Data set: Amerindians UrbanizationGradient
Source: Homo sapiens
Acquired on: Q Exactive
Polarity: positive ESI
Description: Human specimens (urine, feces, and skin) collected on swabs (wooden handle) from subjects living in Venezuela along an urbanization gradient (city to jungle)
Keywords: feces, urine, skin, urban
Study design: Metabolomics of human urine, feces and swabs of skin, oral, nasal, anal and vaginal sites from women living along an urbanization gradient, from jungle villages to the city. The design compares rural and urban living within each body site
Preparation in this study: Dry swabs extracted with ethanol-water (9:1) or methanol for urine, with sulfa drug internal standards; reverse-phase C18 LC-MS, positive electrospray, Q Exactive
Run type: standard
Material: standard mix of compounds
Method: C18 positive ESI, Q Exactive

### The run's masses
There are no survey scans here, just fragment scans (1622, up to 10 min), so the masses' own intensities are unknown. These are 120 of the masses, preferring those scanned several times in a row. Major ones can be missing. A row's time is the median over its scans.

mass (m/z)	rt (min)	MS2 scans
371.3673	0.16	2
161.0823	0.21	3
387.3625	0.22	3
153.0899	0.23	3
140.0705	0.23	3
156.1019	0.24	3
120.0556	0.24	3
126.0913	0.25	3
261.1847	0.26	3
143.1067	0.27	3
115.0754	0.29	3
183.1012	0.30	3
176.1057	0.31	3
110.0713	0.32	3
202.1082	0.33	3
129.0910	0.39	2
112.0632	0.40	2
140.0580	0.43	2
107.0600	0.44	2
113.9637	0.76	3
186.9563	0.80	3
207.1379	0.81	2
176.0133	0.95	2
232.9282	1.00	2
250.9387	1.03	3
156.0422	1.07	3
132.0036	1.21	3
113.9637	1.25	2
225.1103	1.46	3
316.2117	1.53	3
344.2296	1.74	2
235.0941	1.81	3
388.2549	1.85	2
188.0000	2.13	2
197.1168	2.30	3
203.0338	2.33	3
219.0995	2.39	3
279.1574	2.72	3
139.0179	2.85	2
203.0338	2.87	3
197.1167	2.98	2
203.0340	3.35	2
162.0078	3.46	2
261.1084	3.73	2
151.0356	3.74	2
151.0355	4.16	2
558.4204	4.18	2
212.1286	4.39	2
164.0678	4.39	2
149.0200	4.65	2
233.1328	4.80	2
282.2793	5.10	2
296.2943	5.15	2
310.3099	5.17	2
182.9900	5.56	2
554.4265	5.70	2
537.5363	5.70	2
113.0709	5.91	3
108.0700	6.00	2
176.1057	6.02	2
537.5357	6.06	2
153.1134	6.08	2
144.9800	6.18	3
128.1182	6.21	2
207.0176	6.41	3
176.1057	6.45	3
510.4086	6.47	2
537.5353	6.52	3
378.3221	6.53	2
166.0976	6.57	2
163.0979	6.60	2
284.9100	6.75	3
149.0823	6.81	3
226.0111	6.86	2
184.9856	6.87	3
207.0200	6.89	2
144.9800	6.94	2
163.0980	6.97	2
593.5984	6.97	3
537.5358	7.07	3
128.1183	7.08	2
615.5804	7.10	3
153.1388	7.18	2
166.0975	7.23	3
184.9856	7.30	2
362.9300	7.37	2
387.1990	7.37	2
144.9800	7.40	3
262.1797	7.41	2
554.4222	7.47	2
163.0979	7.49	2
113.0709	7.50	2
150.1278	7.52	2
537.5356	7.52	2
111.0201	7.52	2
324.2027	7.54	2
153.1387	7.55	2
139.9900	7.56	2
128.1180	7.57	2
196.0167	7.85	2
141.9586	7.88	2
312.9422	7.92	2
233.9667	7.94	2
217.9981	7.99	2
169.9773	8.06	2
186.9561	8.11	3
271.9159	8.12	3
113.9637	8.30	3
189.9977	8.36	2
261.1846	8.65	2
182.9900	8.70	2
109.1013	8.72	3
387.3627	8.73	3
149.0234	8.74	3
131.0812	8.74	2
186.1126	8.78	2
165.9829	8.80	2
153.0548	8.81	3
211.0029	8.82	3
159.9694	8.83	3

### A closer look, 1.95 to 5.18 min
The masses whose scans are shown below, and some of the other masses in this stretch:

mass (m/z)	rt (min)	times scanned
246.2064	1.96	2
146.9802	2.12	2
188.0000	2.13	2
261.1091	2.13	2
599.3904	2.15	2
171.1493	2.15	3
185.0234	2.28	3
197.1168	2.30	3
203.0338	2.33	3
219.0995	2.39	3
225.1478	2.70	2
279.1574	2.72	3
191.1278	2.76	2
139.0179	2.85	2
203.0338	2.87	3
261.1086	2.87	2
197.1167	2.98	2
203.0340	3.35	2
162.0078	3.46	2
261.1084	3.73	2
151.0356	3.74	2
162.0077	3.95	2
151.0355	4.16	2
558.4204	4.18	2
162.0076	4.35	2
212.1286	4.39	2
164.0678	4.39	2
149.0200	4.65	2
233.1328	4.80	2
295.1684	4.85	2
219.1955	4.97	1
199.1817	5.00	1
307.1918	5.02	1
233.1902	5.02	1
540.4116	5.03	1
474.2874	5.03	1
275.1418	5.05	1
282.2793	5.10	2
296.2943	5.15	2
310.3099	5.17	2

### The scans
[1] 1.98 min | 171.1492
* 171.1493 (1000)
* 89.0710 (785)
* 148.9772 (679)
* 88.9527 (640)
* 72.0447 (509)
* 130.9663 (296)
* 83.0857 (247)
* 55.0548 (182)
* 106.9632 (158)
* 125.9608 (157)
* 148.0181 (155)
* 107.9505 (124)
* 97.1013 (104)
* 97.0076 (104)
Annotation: The ion is C9H19N2O+.

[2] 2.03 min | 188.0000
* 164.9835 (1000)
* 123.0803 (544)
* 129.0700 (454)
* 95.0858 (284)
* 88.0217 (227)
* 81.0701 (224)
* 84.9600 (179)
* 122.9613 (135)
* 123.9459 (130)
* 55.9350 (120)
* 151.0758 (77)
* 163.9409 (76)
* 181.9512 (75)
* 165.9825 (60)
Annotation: Formula: undetermined. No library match.

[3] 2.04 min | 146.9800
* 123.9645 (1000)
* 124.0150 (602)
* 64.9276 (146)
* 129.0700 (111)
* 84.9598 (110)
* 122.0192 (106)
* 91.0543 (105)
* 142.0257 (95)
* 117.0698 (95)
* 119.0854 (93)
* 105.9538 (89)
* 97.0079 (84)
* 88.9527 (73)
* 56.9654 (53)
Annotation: Formula: undetermined. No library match.

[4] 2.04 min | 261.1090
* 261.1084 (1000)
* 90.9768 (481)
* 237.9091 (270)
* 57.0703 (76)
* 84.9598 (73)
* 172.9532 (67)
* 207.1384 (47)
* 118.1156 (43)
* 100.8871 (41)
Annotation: Likely inorganic or metal-containing ion.

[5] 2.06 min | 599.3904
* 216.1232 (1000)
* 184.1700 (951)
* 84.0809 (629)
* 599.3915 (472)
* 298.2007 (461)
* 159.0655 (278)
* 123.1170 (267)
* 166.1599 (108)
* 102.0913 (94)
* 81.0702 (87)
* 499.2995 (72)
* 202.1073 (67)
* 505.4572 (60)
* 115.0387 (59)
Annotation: Ion formula probably C31H55N2O9+.
Peaks:
81.0702 = C6H9+
84.0809 = C5H10N+
102.0913 = C5H12NO+
115.0387 = C5H7O3+
123.1170 = C9H15+
159.0655 = C7H11O4+
166.1599 = C11H20N+
184.1700 = C11H22NO+
202.1073 = C9H16NO4+
216.1232 = C10H18NO4+
298.2007 = C16H28NO4+
499.2995 = C25H43N2O8+ (C6H12O lost)
599.3915 = C31H55N2O9+ (precursor)

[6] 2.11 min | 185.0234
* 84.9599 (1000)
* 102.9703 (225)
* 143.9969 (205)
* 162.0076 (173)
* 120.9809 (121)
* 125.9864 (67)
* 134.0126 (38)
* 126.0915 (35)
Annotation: Reads as calcium adduct ion (CaC5H9N2O3+).

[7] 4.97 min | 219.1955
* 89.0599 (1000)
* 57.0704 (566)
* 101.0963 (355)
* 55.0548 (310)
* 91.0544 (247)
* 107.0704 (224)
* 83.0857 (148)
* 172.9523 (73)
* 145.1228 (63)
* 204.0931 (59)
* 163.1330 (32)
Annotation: Likely 1-[2-(2-butoxyethoxy)ethoxy]butane, CCCCOCCOCCOCCCC (C12H26O3, [M+H]+). Class: Organooxygen compounds.
Possible structures for C12H26O3 [M+H]+ (probability):
1-[2-(2-butoxyethoxy)ethoxy]butane, CCCCOCCOCCOCCCC (71%)
not listed (29%)
Peaks:
55.0548 = C4H7+
57.0704 = C4H9+ from *CCCC
83.0857 = C6H11+
101.0963 = C6H13O+ from *CCOCCCC
107.0704 = C4H11O3+ (C8H16 lost)
145.1228 = C8H17O2+ from *CCOCCOCCCC

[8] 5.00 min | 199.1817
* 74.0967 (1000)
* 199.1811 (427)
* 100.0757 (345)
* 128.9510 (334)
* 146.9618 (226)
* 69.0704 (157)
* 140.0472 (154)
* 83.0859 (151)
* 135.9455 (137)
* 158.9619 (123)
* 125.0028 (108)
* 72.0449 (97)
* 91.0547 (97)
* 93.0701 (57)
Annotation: Ion C11H23N2O+, likely [M+H]+ of C11H22N2O; structure open. A better scan would help confirm this.
Possible structures for C11H22N2O [M+H]+ (probability):
3-cyclohexyl-1,1-diethylurea, CCN(CC)C(=O)NC1CCCCC1 (25%)
not listed (75%)
Peaks:
69.0704 = C5H9+ (C6H14N2O lost)
72.0449 = C3H6NO+ (C8H17N lost)
74.0967 = C4H12N+ (C7H11NO lost)
83.0859 = C6H11+ (C5H12N2O lost)
91.0547 = C7H7+
93.0701 = C7H9+
100.0757 = C5H10NO+ (C6H13N lost)
199.1811 = C11H23N2O+ (precursor)

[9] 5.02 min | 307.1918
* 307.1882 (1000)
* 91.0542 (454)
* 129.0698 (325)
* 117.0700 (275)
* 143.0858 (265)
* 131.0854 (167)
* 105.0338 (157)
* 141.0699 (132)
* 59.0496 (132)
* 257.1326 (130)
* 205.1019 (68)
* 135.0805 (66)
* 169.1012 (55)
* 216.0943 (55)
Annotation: By mass alone: 143.0858 C11H11+, 131.0854 C10H11+, 129.0698 C10H9+, 117.0700 C9H9+, 91.0542 C7H7+, 59.0496 C3H7O+. Possible markers: 91.0542 (benzyl or tropylium). Ranked ion formulas (unconfirmed): C19H23N4+ 0.25; C18H27O4+ 0.15. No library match.

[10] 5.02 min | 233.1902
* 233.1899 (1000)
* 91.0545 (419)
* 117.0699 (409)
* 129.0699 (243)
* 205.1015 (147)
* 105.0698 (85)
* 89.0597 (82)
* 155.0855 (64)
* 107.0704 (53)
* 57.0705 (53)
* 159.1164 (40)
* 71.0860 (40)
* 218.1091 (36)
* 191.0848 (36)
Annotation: [M+H]+ of C16H24O; best candidate, uncertain: p-Octylacetophenone, CCCCCCCCc1ccc(C(C)=O)cc1.
Possible structures for C16H24O [M+H]+ (probability):
p-Octylacetophenone, CCCCCCCCc1ccc(C(C)=O)cc1 (52%)
not listed (48%)
Peaks:
57.0705 = C4H9+ (C12H16O lost)
71.0860 = C5H11+ (C11H14O lost)
91.0545 = C7H7+ (C9H18O lost)
105.0698 = C8H9+ (C8H16O lost)
117.0699 = C9H9+ (C7H16O lost)
159.1164 = C12H15+ (C4H10O lost)
233.1899 = C16H25O+ (precursor)

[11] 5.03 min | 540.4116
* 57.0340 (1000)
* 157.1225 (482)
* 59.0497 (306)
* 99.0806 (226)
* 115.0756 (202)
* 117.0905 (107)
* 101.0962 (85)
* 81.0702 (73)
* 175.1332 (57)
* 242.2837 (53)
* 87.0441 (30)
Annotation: Ion C27H58NO9+, likely [M+NH4]+ of C27H54O9; structure open. Class: Organooxygen compounds.
Possible structures for C27H54O9 [M+NH4]+ (probability):
C=CCOCC(C)OCC(C)OCC(C)OCC(C)OCC(C)OCC(C)OCC(C)OCC(C)O (in silico) (19%)
C=CCOC(C)COC(C)COC(C)COC(C)COC(C)COC(C)COC(C)COC(C)CO (in silico) (3%)
not listed (78%)
Peaks:
57.0340 = C3H5O+
59.0497 = C3H7O+
81.0702 = C6H9+
99.0806 = C6H11O+
101.0962 = C6H13O+
115.0756 = C6H11O2+
117.0905 = C6H13O2+
157.1225 = C9H17O2+
175.1332 = C9H19O3+
242.2837 = C16H36N+

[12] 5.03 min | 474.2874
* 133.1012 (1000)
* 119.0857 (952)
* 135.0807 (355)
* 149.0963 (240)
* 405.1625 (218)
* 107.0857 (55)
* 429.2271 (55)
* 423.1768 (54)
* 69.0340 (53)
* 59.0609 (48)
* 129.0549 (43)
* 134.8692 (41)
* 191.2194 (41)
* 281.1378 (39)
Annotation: Ion formula probably C27H40NO6+.
Peaks:
69.0340 = C4H5O+
107.0857 = C8H11+
119.0857 = C9H11+
129.0549 = C6H9O3+
133.1012 = C10H13+
135.0807 = C9H11O+
149.0963 = C10H13O+
429.2271 = C25H33O6+ (C2H7N lost)

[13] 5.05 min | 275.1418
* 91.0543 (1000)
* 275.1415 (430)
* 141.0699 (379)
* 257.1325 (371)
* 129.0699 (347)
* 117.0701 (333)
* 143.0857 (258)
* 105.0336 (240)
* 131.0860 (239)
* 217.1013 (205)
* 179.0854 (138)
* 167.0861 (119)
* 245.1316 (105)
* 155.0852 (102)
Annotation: Ion C20H19O+, likely [M+H]+ of C20H18O; structure open.
Peaks:
91.0543 = C7H7+ (C13H12O lost)
105.0336 = C7H5O+ (C13H14 lost)
117.0701 = C9H9+ (C11H10O lost)
129.0699 = C10H9+ (C10H10O lost)
131.0860 = C10H11+ (C10H8O lost)
141.0699 = C11H9+ (C9H10O lost)
143.0857 = C11H11+ (C9H8O lost)
155.0852 = C12H11+ (C8H8O lost)
167.0861 = C13H11+ (C7H8O lost)
179.0854 = C14H11+ (C6H8O lost)
217.1013 = C17H13+ (C3H6O lost)
245.1316 = C19H17+ (CH2O lost)
257.1325 = C20H17+ (H2O lost)
275.1415 = C20H19O+ (precursor)

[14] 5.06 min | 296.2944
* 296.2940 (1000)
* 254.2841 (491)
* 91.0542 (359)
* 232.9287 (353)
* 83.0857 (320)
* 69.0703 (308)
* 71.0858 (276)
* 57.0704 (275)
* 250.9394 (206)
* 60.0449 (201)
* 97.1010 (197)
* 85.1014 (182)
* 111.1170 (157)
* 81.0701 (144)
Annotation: The ion is C19H38NO+. A better scan would help confirm this.
Peaks:
57.0704 = C4H9+
60.0449 = C2H6NO+
69.0703 = C5H9+
71.0858 = C5H11+
81.0701 = C6H9+
83.0857 = C6H11+
85.1014 = C6H13+
91.0542 = C7H7+
97.1010 = C7H13+ (C12H25NO lost)
111.1170 = C8H15+ (C11H23NO lost)
254.2841 = C17H36N+ (C2H2O lost)
296.2940 = C19H38NO+ (precursor)

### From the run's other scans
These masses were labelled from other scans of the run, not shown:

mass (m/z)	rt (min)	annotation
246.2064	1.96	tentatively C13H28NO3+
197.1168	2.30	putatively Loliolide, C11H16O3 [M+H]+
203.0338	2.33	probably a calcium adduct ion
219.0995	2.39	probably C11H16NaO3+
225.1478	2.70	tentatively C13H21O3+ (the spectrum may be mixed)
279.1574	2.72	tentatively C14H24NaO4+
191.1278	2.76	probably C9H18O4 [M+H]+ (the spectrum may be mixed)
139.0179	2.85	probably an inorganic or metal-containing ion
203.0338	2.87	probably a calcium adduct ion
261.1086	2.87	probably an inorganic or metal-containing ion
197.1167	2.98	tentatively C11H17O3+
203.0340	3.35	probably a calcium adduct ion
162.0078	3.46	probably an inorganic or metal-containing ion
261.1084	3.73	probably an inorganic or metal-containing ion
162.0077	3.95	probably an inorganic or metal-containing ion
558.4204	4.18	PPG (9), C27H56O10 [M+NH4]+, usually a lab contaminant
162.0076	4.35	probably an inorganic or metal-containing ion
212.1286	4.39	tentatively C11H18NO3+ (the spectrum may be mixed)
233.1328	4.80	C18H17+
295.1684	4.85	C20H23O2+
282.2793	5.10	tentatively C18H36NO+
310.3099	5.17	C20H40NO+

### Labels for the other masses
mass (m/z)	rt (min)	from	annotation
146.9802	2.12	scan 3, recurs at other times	unassigned (perhaps background, or a peak's tail)
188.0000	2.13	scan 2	unassigned
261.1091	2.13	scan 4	probably an inorganic or metal-containing ion
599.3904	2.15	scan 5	tentatively C31H55N2O9+
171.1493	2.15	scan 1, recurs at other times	probably C9H19N2O+ (perhaps background, or a peak's tail)
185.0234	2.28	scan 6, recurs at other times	probably a calcium adduct ion (perhaps background, or a peak's tail)
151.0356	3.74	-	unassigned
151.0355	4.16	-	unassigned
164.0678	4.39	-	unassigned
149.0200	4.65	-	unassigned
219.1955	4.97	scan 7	likely 1-[2-(2-butoxyethoxy)ethoxy]butane, C12H26O3 [M+H]+, usually a lab contaminant
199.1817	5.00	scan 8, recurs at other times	probably C11H22N2O [M+H]+ (perhaps background, or a peak's tail)
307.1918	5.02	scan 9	unassigned
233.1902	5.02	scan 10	tentatively p-Octylacetophenone, C16H24O [M+H]+
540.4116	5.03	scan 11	probably C27H54O9 [M+NH4]+
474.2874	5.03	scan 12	tentatively C27H40NO6+
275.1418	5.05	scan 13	probably C20H18O [M+H]+
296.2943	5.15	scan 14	probably C19H38NO+